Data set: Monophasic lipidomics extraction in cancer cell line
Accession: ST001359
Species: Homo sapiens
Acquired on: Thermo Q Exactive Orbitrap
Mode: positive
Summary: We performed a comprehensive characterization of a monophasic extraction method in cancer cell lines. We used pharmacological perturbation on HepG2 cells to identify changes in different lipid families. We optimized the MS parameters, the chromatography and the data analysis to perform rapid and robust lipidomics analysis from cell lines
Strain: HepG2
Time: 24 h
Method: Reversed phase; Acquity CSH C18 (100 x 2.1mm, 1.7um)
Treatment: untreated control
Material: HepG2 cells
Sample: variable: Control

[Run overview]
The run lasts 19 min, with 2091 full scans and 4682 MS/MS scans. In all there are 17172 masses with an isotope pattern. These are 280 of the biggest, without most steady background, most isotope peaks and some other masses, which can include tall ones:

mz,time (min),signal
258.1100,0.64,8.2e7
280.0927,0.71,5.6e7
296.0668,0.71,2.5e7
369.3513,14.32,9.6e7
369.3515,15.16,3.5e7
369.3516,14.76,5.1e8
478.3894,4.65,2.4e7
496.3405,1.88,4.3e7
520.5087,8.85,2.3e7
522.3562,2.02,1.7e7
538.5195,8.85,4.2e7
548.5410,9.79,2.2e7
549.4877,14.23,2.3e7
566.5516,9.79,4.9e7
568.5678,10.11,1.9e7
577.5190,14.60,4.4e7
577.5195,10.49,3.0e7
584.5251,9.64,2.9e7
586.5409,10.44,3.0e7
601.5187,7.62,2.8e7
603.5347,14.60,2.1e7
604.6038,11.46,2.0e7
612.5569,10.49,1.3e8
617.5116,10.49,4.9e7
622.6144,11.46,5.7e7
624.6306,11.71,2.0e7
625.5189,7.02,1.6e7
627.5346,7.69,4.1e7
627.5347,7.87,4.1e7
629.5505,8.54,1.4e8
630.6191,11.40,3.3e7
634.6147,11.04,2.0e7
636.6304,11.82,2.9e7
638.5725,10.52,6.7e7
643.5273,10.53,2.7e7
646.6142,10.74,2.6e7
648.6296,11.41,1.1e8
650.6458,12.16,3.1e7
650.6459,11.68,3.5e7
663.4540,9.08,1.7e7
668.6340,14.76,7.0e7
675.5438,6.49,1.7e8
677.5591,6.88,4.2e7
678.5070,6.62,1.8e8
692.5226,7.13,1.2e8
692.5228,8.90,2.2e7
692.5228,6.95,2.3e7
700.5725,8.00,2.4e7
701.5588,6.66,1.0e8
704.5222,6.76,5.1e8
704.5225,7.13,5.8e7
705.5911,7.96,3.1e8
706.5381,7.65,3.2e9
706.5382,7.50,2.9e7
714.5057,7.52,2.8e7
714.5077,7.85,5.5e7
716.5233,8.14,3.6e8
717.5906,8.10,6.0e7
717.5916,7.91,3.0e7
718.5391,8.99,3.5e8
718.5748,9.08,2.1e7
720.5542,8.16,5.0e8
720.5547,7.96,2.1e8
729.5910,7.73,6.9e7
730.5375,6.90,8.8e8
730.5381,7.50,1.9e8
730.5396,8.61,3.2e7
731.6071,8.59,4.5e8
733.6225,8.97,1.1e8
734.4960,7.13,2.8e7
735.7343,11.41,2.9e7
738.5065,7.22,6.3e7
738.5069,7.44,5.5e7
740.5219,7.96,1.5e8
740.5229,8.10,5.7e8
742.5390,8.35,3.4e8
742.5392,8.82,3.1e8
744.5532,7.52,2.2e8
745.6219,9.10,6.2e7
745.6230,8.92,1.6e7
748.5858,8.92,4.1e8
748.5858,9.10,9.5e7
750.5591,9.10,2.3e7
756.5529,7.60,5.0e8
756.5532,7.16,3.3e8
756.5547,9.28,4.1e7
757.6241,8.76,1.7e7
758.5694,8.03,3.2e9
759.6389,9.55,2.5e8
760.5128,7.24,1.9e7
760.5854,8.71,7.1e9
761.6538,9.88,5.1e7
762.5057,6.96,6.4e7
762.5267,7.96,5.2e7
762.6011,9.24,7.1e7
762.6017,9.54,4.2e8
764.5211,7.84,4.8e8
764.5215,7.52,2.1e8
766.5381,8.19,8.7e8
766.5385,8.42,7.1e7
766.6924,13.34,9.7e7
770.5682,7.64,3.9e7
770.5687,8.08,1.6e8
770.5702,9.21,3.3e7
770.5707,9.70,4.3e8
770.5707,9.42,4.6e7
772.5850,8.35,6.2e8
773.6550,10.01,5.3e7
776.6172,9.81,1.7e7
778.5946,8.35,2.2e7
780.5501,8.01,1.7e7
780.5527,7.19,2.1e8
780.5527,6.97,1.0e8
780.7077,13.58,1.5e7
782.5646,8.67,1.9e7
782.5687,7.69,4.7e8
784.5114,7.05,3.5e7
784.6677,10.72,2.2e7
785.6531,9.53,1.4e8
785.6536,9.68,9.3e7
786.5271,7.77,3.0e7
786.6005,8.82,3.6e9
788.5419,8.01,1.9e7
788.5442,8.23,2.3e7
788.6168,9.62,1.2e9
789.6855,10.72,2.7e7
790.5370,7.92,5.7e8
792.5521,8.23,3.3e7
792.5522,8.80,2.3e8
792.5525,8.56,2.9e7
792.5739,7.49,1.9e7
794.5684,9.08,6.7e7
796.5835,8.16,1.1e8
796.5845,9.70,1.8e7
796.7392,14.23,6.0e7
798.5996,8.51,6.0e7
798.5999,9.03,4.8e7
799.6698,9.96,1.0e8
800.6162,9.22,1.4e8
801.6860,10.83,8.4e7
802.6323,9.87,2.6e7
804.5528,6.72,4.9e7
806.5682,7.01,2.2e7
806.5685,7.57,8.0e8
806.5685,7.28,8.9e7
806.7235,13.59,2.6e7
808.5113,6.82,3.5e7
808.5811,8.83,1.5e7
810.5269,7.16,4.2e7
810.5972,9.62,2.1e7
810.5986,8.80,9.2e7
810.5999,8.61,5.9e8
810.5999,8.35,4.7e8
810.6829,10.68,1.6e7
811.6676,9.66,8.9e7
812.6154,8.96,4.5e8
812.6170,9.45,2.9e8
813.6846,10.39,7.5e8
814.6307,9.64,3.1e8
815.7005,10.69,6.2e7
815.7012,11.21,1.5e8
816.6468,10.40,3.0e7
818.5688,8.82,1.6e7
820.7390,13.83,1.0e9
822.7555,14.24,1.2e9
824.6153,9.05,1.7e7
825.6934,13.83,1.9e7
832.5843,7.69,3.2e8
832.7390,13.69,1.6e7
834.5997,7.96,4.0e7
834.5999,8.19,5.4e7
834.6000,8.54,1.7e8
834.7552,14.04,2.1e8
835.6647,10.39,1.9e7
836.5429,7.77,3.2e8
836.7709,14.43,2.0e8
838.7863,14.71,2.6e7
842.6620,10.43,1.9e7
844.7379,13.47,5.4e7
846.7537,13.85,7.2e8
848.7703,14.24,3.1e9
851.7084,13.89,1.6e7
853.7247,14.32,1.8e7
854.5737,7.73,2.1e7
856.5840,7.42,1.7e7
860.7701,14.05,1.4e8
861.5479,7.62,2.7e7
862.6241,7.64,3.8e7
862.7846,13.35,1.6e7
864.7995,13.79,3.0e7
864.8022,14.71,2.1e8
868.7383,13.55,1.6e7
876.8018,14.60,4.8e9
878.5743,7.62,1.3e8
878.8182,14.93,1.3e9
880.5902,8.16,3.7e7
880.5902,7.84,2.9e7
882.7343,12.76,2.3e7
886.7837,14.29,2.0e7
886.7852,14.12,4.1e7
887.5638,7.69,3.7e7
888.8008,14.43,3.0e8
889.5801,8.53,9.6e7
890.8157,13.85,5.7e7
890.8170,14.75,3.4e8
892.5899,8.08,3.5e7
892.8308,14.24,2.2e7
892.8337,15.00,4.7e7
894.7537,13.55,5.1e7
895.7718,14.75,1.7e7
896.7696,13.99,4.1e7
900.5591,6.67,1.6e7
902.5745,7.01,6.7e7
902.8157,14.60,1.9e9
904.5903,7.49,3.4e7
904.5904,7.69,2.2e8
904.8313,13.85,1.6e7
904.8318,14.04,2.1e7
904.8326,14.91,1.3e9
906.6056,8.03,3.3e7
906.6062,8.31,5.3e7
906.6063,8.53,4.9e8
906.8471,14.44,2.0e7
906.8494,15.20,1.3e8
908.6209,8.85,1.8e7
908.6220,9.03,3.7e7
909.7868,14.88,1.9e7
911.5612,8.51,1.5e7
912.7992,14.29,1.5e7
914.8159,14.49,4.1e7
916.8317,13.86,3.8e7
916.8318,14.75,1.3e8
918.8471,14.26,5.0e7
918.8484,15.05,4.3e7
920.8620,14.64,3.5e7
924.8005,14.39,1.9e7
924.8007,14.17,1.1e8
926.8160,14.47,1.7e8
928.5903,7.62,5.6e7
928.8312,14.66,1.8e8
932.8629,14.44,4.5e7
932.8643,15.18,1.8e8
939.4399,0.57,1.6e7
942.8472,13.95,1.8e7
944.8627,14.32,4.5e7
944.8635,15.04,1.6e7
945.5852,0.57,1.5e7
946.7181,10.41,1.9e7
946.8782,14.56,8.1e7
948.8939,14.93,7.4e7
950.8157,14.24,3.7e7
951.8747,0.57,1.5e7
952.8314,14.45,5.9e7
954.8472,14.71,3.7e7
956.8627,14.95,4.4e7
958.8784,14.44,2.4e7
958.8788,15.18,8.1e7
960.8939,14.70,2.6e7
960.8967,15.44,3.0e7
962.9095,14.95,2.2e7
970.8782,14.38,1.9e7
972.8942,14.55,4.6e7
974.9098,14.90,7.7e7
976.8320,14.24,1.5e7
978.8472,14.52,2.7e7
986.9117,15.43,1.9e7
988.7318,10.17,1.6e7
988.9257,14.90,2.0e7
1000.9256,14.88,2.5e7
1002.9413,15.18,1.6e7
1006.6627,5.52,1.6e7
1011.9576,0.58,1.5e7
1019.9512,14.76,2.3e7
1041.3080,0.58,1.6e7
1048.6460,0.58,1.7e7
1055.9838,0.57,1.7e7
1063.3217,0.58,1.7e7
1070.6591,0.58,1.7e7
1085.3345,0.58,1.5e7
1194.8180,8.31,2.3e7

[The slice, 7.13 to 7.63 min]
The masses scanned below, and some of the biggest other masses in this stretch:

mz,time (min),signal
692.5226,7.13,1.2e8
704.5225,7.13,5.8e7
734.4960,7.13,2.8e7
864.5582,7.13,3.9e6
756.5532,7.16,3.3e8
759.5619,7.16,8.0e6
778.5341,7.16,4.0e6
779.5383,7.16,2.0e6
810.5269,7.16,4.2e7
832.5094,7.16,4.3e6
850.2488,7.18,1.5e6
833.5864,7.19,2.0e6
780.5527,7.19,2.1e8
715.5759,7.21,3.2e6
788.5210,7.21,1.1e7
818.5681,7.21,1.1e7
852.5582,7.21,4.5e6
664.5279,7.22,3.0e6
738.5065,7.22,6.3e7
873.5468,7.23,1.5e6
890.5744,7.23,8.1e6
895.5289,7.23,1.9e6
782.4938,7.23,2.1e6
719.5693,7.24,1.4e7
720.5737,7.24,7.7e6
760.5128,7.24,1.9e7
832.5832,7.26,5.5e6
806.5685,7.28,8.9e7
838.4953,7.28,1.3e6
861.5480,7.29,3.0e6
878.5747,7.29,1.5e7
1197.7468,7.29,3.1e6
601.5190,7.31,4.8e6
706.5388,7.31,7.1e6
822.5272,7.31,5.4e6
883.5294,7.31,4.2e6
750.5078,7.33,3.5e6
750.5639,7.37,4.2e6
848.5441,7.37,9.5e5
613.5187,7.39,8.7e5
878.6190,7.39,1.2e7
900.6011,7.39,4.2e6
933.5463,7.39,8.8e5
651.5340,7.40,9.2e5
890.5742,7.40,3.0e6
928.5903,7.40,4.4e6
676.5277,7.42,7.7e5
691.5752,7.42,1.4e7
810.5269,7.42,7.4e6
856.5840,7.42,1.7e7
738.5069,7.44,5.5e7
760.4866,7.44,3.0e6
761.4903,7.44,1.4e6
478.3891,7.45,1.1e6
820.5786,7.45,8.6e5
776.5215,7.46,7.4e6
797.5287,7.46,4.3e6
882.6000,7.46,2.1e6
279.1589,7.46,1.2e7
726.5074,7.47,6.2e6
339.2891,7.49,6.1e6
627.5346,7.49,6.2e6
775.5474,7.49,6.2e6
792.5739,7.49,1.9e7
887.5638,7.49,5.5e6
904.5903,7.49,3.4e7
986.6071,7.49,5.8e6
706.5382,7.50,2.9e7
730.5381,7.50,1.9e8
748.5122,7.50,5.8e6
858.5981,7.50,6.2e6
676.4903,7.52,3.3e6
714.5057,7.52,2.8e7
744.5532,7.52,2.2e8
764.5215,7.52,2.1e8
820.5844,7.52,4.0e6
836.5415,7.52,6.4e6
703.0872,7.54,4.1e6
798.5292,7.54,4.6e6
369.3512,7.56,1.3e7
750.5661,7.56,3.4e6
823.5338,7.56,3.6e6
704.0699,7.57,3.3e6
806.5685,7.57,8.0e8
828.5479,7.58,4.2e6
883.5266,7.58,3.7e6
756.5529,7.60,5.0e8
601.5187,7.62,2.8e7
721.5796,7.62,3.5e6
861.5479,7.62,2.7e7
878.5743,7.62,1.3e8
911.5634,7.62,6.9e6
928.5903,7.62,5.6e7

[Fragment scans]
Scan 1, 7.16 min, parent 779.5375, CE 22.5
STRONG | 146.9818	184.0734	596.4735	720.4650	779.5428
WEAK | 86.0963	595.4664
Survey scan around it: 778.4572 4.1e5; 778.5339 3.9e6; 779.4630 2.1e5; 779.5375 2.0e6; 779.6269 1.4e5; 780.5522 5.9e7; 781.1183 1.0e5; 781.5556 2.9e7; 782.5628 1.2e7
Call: Best ion formula, uncertain: C43H76N2O8P+. This ion alone may not settle the call.
Fragment ions:
- m/z 184.0734 C5H15NO4P+
- m/z 86.0963 C5H12N+

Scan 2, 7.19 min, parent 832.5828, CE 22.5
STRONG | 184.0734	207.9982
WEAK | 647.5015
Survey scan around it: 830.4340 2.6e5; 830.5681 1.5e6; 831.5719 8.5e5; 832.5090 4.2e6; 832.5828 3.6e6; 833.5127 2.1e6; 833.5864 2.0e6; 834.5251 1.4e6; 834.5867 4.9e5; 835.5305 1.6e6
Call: C48H83NO8P+; most likely C48H82NO8P as [M+H]+. No structure assigned. The spectrum may be mixed.
Fragment ions:
- m/z 184.0734 C5H15NO4P+

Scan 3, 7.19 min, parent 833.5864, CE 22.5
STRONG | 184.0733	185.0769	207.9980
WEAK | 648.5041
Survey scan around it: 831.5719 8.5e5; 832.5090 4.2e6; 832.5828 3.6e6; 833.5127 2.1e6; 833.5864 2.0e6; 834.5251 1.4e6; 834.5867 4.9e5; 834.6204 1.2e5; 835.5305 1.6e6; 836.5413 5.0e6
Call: Likely the lipid PC 40:7 (C48H82NO8P, [M+H]+). The selected precursor is its M+1 isotope peak. The spectrum may be mixed.

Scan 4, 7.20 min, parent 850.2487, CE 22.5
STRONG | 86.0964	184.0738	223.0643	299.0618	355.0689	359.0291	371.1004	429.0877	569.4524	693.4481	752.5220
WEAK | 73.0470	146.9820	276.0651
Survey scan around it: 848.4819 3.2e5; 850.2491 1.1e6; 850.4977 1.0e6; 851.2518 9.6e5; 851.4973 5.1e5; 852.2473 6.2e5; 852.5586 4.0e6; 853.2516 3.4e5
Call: Reads as siloxane background ion. This scan alone may not settle the call.

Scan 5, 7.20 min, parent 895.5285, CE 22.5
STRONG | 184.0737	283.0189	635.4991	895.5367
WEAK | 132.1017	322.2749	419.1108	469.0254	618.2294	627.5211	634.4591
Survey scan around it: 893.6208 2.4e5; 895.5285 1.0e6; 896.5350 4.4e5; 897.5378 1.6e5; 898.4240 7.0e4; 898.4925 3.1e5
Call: C46H81NaO13P+; most likely C46H81O13P as [M+Na]+. No structure assigned. Class: Glycerophospholipids. This scan alone may not settle the call.
Fragment ions:
- m/z 895.5367 C46H81NaO13P+ (precursor)
- m/z 283.0189 C6H13NaO9P+

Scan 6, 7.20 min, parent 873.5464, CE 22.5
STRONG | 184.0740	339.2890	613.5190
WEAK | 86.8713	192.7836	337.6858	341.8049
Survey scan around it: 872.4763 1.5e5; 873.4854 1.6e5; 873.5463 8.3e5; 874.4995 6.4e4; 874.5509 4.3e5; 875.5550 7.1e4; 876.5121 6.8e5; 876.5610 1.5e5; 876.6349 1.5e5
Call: Comes out with scan 5, and the two masses fit one molecule, C46H81O13P, as [M+Na]+ there and [M+H]+ here. Likely the lipid PI 37:4 (C46H81O13P, [M+H]+). This ion alone may not settle the call.
Fragment ions:
- m/z 613.5190 C40H69O4+
- m/z 339.2890 C21H39O3+

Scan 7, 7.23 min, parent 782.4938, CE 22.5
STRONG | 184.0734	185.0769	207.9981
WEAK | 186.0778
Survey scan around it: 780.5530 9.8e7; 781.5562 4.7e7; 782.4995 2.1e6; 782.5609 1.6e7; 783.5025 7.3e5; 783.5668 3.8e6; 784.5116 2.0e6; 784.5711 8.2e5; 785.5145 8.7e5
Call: Best ion formula, uncertain: C40H74NNaO10P+. Class: Glycerophospholipids. This ion alone may not settle the call. The spectrum may be mixed.
Fragment ions:
- m/z 207.9981 C3H8NNaO6P+

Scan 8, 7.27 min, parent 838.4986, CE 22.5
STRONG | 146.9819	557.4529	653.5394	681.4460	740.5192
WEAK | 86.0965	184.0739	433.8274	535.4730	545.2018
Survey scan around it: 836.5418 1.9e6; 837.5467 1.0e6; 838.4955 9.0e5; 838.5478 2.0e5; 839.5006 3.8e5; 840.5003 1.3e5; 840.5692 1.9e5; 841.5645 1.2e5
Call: Losses from the precursor: H3PO4 to 740.5192. Fragments with one fitting formula: 86.0965 C5H12N+.

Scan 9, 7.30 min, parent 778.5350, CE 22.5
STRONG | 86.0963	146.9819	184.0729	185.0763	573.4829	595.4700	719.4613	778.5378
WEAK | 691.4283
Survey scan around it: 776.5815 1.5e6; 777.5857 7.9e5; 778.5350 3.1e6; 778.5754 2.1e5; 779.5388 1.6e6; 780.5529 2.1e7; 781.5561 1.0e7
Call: Best ion formula, uncertain: C42H78NNaO8P+. Class: Glycerophospholipids.
Fragment ions:
- m/z 778.5378 C42H78NNaO8P+ (precursor)
- m/z 719.4613 C39H69NaO8P+ loss of C3H9N
- m/z 691.4283 C37H65NaO8P+ loss of C5H13N
- m/z 146.9819 C2H5NaO4P+
- m/z 86.0963 C5H12N+

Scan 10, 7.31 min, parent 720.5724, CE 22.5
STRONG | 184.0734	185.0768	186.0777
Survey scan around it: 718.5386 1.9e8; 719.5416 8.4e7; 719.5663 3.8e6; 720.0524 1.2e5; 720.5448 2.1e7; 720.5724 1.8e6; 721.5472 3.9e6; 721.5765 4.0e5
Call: Likely the lipid SM 34:1;O3 (C39H79N2O7P, [M+H]+). The selected precursor is its M+1 isotope peak. The spectrum may be mixed.

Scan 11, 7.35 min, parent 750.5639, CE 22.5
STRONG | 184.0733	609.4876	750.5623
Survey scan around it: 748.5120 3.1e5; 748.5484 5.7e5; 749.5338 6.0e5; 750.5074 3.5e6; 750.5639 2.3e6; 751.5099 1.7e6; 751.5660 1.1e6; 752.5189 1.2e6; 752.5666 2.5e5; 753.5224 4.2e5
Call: C40H81NO9P+; most likely C40H80NO9P as [M+H]+. No structure assigned. Class: Glycerophospholipids. The spectrum may be mixed.
Fragment ions:
- m/z 750.5623 C40H81NO9P+ (precursor)
- m/z 609.4876 C33H70O7P+
- m/z 184.0733 C5H15NO4P+

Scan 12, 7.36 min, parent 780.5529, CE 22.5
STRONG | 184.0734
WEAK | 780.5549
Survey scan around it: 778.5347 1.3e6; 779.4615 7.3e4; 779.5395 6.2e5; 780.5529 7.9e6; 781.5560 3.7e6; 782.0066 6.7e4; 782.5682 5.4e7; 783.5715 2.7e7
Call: Likely the lipid PC 36:5 (C44H78NO8P, [M+H]+).
Fragment ions:
- m/z 780.5549 C44H79NO8P+ (precursor)
- m/z 184.0734 C5H15NO4P+

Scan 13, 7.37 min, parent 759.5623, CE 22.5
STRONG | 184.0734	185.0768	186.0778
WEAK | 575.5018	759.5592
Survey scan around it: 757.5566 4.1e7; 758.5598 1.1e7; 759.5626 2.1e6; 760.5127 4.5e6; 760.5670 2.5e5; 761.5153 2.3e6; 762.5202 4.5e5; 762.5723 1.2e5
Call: Best ion formula, uncertain: C39H81N2NaO8P+. This ion alone may not settle the call.

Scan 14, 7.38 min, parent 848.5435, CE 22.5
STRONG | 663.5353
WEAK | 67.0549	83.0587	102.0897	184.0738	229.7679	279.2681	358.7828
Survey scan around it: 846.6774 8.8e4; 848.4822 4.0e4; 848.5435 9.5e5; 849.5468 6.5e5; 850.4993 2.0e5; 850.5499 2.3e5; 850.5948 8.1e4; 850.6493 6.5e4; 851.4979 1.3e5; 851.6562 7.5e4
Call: [M+H]+ of PS 41:7, C47H78NO10P (rule-based lipid annotation).
Fragment ions:
- m/z 279.2681 C19H35O+
- m/z 67.0549 C5H7+

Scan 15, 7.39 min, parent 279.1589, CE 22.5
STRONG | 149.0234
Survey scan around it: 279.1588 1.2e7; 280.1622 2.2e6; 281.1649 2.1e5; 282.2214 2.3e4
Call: C16H23O4+; most likely C16H22O4 as [M+H]+. No structure assigned. Class: Benzene and substituted derivatives.
Ranked candidates for C16H22O4 [M+H]+:
- Dibutyl phthalate, CCCCOC(=O)c1ccccc1C(=O)OCCCC, p=0.44
- Diisobutyl phthalate, CC(C)COC(=O)c1ccccc1C(=O)OCC(C)C, p=0.09
- Butyl isobutyl phthalate, CCCCOC(=O)c1ccccc1C(=O)OCC(C)C, p=0.07
- Octyl hydrogen phthalate, CCCCCCCCOC(=O)c1ccccc1C(=O)O, p=0.06
- none of these, p=0.34
Fragment ions:
- m/z 149.0234 C8H5O3+

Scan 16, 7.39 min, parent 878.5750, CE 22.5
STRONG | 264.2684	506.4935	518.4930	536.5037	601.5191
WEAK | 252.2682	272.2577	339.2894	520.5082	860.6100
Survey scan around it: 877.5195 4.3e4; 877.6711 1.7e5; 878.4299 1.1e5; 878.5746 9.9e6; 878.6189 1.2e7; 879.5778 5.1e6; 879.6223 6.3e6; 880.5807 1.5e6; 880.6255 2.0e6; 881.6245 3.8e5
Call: Composition C45H85NO13P+; not identified further. Class: Glycerophospholipids. This scan alone may not settle the call. The spectrum may be mixed.
Fragment ions:
- m/z 601.5191 C39H69O4+
- m/z 536.5037 C34H66NO3+
- m/z 520.5082 C34H66NO2+
- m/z 518.4930 C34H64NO2+
- m/z 506.4935 C33H64NO2+
- m/z 339.2894 C21H39O3+
- m/z 272.2577 C16H34NO2+
- m/z 264.2684 C18H34N+
- m/z 252.2682 C17H34N+

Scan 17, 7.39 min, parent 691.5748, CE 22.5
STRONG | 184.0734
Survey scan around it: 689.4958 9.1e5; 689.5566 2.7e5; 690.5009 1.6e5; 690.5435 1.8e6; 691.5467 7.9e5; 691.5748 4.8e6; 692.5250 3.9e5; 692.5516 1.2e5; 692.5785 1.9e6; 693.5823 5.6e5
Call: C38H80N2O6P+; most likely C38H79N2O6P as [M+H]+. No structure assigned. Class: Sphingolipids.
Fragment ions:
- m/z 184.0734 C5H15NO4P+

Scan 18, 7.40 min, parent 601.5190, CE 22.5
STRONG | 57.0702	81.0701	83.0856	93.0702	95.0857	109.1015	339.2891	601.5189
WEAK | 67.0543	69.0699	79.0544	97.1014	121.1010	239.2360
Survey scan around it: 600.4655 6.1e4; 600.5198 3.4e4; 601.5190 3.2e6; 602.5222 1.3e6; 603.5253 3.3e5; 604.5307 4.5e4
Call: Best ion formula, uncertain: C39H69O4+.
Fragment ions:
- m/z 601.5189 C39H69O4+ (precursor)
- m/z 339.2891 C21H39O3+
- m/z 239.2360 C16H31O+
- m/z 121.1010 C9H13+
- m/z 109.1015 C8H13+
- m/z 97.1014 C7H13+
- m/z 95.0857 C7H11+
- m/z 93.0702 C7H9+
- m/z 83.0856 C6H11+
- m/z 81.0701 C6H9+
- m/z 79.0544 C6H7+
- m/z 69.0699 C5H9+
- m/z 67.0543 C5H7+
- m/z 57.0702 C4H9+

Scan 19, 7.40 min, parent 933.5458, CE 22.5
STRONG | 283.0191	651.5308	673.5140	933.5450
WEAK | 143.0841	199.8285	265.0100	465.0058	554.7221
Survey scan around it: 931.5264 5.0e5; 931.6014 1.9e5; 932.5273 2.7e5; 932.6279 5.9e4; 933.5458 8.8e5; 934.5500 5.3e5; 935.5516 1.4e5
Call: Lipid PI 40:6 (C49H83O13P, [M+Na]+); chains and positions are not fixed.
Fragment ions:
- m/z 933.5450 C49H83NaO13P+ (precursor)
- m/z 283.0191 C6H13NaO9P+

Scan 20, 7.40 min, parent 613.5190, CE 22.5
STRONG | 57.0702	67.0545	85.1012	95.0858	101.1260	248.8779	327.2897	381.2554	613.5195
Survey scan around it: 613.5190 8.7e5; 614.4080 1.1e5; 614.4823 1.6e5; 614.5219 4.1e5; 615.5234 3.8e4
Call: Best ion formula, uncertain: C40H69O4+.
Fragment ions:
- m/z 613.5195 C40H69O4+ (precursor)
- m/z 327.2897 C20H39O3+
- m/z 95.0858 C7H11+
- m/z 85.1012 C6H13+
- m/z 67.0545 C5H7+
- m/z 57.0702 C4H9+

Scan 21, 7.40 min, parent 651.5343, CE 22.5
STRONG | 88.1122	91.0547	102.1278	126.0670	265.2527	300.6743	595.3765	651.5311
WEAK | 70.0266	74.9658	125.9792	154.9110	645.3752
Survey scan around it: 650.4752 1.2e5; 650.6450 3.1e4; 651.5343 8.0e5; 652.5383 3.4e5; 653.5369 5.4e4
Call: Best ion formula, uncertain: C43H71O4+. This scan alone may not settle the call.

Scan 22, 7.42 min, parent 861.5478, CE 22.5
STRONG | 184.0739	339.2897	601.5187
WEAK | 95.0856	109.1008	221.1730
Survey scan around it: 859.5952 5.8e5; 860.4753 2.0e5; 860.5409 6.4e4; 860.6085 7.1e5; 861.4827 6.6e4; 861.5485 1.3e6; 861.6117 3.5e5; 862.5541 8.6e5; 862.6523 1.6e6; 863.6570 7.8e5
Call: Appears at about the same time as scan 16, and together they fit one molecule, C45H81O13P, as [M+NH4]+ there and [M+H]+ here. That would make the ion C45H82O13P+.
Fragment ions:
- m/z 601.5187 C39H69O4+
- m/z 339.2897 C21H39O3+
- m/z 109.1008 C8H13+
- m/z 95.0856 C7H11+

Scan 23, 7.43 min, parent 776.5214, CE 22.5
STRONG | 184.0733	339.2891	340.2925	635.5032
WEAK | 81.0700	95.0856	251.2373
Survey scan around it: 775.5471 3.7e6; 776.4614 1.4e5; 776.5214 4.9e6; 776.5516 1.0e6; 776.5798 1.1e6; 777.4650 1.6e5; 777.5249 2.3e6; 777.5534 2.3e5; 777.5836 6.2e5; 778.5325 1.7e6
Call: Composition C44H75NO8P+; not identified further. Class: Glycerophospholipids.
Fragment ions:
- m/z 635.5032 C42H67O4+
- m/z 339.2891 C21H39O3+
- m/z 251.2373 C17H31O+
- m/z 184.0733 C5H15NO4P+
- m/z 95.0856 C7H11+
- m/z 81.0700 C6H9+

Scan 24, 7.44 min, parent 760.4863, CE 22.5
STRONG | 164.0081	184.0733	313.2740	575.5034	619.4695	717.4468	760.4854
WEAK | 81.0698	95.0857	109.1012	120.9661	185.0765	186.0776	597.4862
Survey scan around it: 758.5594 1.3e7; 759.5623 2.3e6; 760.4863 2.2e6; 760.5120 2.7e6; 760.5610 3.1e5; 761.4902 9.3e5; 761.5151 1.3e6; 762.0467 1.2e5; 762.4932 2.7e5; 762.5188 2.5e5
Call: Composition C41H72NNaO8P+; not identified further. Class: Glycerophospholipids. This scan alone may not settle the call. The spectrum may be mixed.
Fragment ions:
- m/z 760.4854 C41H72NNaO8P+ (precursor)
- m/z 717.4468 C39H67NaO8P+ loss of C2H5N
- m/z 619.4695 C39H64NaO4+
- m/z 313.2740 C19H37O3+
- m/z 164.0081 C2H8NNaO4P+
- m/z 109.1012 C8H13+
- m/z 95.0857 C7H11+
- m/z 81.0698 C6H9+

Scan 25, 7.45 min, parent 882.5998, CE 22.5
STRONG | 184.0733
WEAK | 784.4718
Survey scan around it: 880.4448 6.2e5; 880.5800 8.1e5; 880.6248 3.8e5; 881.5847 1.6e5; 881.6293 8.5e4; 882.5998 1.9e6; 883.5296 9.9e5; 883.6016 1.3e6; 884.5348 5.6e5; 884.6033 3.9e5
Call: Likely the lipid PC 44:10 (C52H84NO8P, [M+H]+).
Fragment ions:
- m/z 184.0733 C5H15NO4P+

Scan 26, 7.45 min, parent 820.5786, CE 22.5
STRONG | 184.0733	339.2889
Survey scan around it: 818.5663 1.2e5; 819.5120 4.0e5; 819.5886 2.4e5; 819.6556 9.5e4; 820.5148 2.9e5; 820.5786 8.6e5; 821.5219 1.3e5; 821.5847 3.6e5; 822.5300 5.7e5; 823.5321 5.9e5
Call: Best ion formula, uncertain: C47H83NO8P+.
Fragment ions:
- m/z 339.2889 C21H39O3+
- m/z 184.0733 C5H15NO4P+

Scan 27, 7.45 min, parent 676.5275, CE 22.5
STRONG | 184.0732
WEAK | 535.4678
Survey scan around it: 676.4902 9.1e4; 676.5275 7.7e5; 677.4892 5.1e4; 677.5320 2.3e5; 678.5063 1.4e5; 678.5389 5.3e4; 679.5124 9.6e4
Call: [M+H]+ of PC O-29:1, C37H74NO7P (rule-based lipid annotation).
Fragment ions:
- m/z 184.0732 C5H15NO4P+

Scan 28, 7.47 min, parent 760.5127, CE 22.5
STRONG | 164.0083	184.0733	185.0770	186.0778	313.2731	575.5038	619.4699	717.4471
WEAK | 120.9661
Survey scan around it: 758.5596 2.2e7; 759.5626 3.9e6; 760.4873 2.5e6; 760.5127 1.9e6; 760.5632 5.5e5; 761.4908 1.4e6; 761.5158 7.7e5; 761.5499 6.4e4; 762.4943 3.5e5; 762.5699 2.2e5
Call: Best ion formula, uncertain: C40H75NO10P+. The call may need more than this one scan. The spectrum may be mixed.
Fragment ions:
- m/z 619.4699 C34H68O7P+
- m/z 575.5038 C37H67O4+
- m/z 313.2731 C19H37O3+
- m/z 184.0733 C5H15NO4P+

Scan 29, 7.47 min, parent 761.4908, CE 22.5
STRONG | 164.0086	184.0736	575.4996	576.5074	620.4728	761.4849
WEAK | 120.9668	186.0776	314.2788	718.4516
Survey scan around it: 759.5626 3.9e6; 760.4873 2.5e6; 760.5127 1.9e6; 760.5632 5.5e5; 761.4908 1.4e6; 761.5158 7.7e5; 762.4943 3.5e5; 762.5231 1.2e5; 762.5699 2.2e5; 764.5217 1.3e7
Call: Best ion formula, uncertain: C41H72NNaO8P+. Class: Glycerophospholipids. The selected precursor is its M+1 isotope peak.

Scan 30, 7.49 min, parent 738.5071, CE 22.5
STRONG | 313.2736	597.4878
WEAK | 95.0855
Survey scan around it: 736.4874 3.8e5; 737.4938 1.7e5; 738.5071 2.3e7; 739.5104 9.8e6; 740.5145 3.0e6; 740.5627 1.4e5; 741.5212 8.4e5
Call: phosphatidylethanolamine; PE 36:5; C41H72NO8P; [M+H]+.
Fragment ions:
- m/z 597.4878 C39H65O4+
- m/z 313.2736 C19H37O3+
- m/z 95.0855 C7H11+

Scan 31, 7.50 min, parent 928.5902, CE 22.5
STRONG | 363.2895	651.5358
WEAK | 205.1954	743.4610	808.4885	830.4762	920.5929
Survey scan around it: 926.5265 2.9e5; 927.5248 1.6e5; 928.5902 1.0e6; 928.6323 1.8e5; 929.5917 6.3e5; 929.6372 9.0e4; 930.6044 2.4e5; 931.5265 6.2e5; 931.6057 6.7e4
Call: Comes out with scan 19, and together they fit one molecule, C49H83O13P, as [M+Na]+ there and [M+NH4]+ here. Lipid: PI 40:6 (C49H83O13P, [M+NH4]+).
Fragment ions:
- m/z 830.4762 C42H73NO13P+ loss of C7H14
- m/z 363.2895 C23H39O3+
- m/z 205.1954 C15H25+

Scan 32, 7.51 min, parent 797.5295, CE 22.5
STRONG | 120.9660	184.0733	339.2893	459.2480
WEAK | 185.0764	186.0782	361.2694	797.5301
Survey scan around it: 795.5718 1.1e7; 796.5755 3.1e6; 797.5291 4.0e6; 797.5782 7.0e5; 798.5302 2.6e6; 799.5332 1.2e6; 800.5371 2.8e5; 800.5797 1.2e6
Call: Best ion formula, uncertain: C42H79NaO10P+.
Fragment ions:
- m/z 797.5301 C42H79NaO10P+ (precursor)
- m/z 361.2694 C21H38NaO3+
- m/z 339.2893 C21H39O3+

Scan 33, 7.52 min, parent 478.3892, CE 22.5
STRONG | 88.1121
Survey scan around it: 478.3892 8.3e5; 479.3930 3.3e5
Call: Composition C29H52NO4+; not identified further.
Fragment ions:
- m/z 88.1121 C5H14N+

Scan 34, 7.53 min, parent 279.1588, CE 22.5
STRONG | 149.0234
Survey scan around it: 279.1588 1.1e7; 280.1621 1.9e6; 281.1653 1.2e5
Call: C16H23O4+; most likely C16H22O4 as [M+H]+. No structure assigned. Class: Benzene and substituted derivatives.
Ranked candidates for C16H22O4 [M+H]+:
- Dibutyl phthalate, CCCCOC(=O)c1ccccc1C(=O)OCCCC, p=0.44
- Diisobutyl phthalate, CC(C)COC(=O)c1ccccc1C(=O)OCC(C)C, p=0.09
- Butyl isobutyl phthalate, CCCCOC(=O)c1ccccc1C(=O)OCC(C)C, p=0.06
- Octyl hydrogen phthalate, CCCCCCCCOC(=O)c1ccccc1C(=O)O, p=0.06
- none of these, p=0.35
Fragment ions:
- m/z 149.0234 C8H5O3+

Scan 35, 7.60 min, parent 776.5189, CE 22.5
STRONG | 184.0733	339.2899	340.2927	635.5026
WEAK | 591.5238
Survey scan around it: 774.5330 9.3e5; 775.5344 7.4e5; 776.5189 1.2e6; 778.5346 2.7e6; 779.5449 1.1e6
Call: Composition C44H75NO8P+; not identified further. Class: Glycerophospholipids.
Fragment ions:
- m/z 635.5026 C42H67O4+
- m/z 339.2899 C21H39O3+
- m/z 184.0733 C5H15NO4P+

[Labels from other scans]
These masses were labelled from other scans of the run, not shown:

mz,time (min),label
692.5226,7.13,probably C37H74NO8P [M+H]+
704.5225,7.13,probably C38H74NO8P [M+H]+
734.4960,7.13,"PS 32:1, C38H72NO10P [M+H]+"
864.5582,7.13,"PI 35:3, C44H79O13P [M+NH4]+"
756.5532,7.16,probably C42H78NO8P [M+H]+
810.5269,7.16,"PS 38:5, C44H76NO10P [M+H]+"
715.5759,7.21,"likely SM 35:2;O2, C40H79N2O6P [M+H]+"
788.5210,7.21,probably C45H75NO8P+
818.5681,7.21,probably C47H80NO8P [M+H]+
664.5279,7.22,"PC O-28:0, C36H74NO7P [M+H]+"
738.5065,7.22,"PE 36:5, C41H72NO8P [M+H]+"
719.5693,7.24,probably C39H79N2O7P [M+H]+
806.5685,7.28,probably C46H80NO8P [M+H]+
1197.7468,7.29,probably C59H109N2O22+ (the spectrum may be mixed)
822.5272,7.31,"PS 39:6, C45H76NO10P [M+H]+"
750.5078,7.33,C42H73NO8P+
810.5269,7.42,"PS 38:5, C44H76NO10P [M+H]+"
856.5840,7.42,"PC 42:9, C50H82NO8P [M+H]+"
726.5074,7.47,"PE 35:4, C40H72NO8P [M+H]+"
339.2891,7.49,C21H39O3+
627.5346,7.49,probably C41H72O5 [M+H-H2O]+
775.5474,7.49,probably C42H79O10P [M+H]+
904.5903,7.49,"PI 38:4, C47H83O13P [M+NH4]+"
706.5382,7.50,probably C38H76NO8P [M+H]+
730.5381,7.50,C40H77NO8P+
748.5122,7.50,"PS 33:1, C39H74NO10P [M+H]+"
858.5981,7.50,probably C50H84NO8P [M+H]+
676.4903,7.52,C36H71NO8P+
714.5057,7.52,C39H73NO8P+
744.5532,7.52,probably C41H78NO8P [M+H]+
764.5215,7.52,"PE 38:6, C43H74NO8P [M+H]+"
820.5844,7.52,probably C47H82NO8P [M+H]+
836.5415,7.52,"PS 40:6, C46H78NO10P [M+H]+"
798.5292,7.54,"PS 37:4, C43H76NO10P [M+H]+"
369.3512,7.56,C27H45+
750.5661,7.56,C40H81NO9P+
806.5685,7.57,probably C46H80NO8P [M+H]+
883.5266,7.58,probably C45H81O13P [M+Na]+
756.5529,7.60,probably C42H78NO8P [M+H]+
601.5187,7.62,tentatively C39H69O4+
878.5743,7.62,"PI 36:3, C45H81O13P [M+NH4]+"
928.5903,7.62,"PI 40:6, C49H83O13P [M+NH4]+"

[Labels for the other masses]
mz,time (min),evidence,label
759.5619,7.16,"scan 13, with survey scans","probably an isotope peak of 756.5532, and not the ion that its scan alone suggests"
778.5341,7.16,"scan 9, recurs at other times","tentatively C42H78NNaO8P+ (perhaps background, or a peak's tail)"
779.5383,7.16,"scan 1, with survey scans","probably an isotope peak of 778.5341, and not the ion that its scan alone suggests"
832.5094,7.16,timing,probably [M+Na]+ of the molecule that gives 810.5269 (PS 38:5)
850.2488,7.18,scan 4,probably a siloxane background ion
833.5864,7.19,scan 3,perhaps an isotope peak of C48H83NO8P+
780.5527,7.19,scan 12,"likely PC 36:5, C44H78NO8P [M+H]+"
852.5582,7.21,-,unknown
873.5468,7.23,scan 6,"likely PI 37:4, C46H81O13P [M+H]+"
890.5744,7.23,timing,probably [M+NH4]+ of the molecule that gives 873.5468 (likely PI 37:4)
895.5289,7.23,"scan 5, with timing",probably [M+Na]+ of the molecule that gives 873.5468 (likely PI 37:4)
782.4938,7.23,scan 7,tentatively C40H74NNaO10P+ (the spectrum may be mixed)
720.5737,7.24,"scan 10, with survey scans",probably an isotope peak of 719.5693
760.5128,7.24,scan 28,tentatively C40H75NO10P+ (the spectrum may be mixed)
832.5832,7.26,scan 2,probably C48H82NO8P [M+H]+ (the spectrum may be mixed)
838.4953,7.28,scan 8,unknown
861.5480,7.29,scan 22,probably C45H81O13P [M+H]+
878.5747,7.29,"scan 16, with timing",probably [M+NH4]+ of the molecule that gives 861.5480 (C45H81O13P)
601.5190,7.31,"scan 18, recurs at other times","tentatively C39H69O4+ (perhaps background, or a peak's tail)"
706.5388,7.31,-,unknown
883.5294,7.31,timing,probably [M+Na]+ of the molecule that gives 861.5480 (C45H81O13P)
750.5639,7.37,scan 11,probably C40H80NO9P [M+H]+ (the spectrum may be mixed)
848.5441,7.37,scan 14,"PS 41:7, C47H78NO10P [M+H]+"
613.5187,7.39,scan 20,tentatively C40H69O4+
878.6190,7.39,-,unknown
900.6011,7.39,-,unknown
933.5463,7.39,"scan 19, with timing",probably [M+Na]+ of the molecule that gives 928.5903 (PI 40:6)
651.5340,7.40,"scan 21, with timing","C43H71O4+, probably an in-source fragment of the molecule that gives 928.5903 (PI 40:6)"
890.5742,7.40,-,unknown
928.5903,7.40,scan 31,"PI 40:6, C49H83O13P [M+NH4]+"
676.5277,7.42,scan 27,"PC O-29:1, C37H74NO7P [M+H]+"
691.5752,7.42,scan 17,probably C38H79N2O6P [M+H]+
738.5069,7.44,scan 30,"PE 36:5, C41H72NO8P [M+H]+"
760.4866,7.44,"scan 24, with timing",probably [M+Na]+ of the molecule that gives 738.5069 (PE 36:5)
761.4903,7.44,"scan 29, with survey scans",probably an isotope peak of 760.4866
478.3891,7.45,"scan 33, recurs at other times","C29H52NO4+ (perhaps background, or a peak's tail)"
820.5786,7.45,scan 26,tentatively C47H83NO8P+
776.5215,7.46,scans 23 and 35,C44H75NO8P+
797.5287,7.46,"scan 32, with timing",probably [M+Na]+ of the molecule that gives 775.5474 (C42H79O10P)
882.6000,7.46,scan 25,"likely PC 44:10, C52H84NO8P [M+H]+"
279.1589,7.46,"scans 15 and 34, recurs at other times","probably C16H22O4 [M+H]+ (perhaps background, or a peak's tail)"
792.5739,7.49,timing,probably [M+NH4]+ of the molecule that gives 775.5474 (C42H79O10P)
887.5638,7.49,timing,probably [M+H]+ of the molecule that gives 904.5903 (PI 38:4)
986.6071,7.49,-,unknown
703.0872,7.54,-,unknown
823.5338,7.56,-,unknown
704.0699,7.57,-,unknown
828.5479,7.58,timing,probably [M+Na]+ of the molecule that gives 806.5685 (C46H80NO8P)
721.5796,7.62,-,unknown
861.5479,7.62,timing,probably [M+H]+ of the molecule that gives 878.5743 (PI 36:3)
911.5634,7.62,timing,probably [M+H]+ of the molecule that gives 928.5903 (PI 40:6)

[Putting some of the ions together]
- At 7.16 min, 2 masses probably come from one molecule, PS 38:5 (C44H76NO10P): 810.5269 [M+H]+ and 832.5094 [M+Na]+.
- At 7.23 min, 3 masses probably come from one molecule, likely PI 37:4 (C46H81O13P): 873.5468 [M+H]+, 895.5289 [M+Na]+ and 890.5744 [M+NH4]+.
- At 7.29 min, 3 masses probably come from one molecule, C45H81O13P: 861.5480 [M+H]+, 883.5294 [M+Na]+ and 878.5747 [M+NH4]+.
- At 7.40 min, 3 masses probably come from one molecule, PI 40:6 (C49H83O13P): 928.5903 [M+NH4]+, 933.5463 [M+Na]+ and 651.5340 fragment.
- At 7.44 min, 2 masses probably come from one molecule, PE 36:5 (C41H72NO8P): 738.5069 [M+H]+ and 760.4866 [M+Na]+.
- At 7.49 min, 2 masses probably come from one molecule, PI 38:4 (C47H83O13P): 904.5903 [M+NH4]+ and 887.5638 [M+H]+.
- At 7.49 min, 3 masses probably come from one molecule, C42H79O10P: 775.5474 [M+H]+, 797.5287 [M+Na]+ and 792.5739 [M+NH4]+.
- At 7.57 min, 2 masses probably come from one molecule, C46H80NO8P: 806.5685 [M+H]+ and 828.5479 [M+Na]+.
- At 7.62 min, 2 masses probably come from one molecule, PI 36:3 (C45H81O13P): 878.5743 [M+NH4]+ and 861.5479 [M+H]+.
- At 7.62 min, 2 masses probably come from one molecule, PI 40:6 (C49H83O13P): 928.5903 [M+NH4]+ and 911.5634 [M+H]+.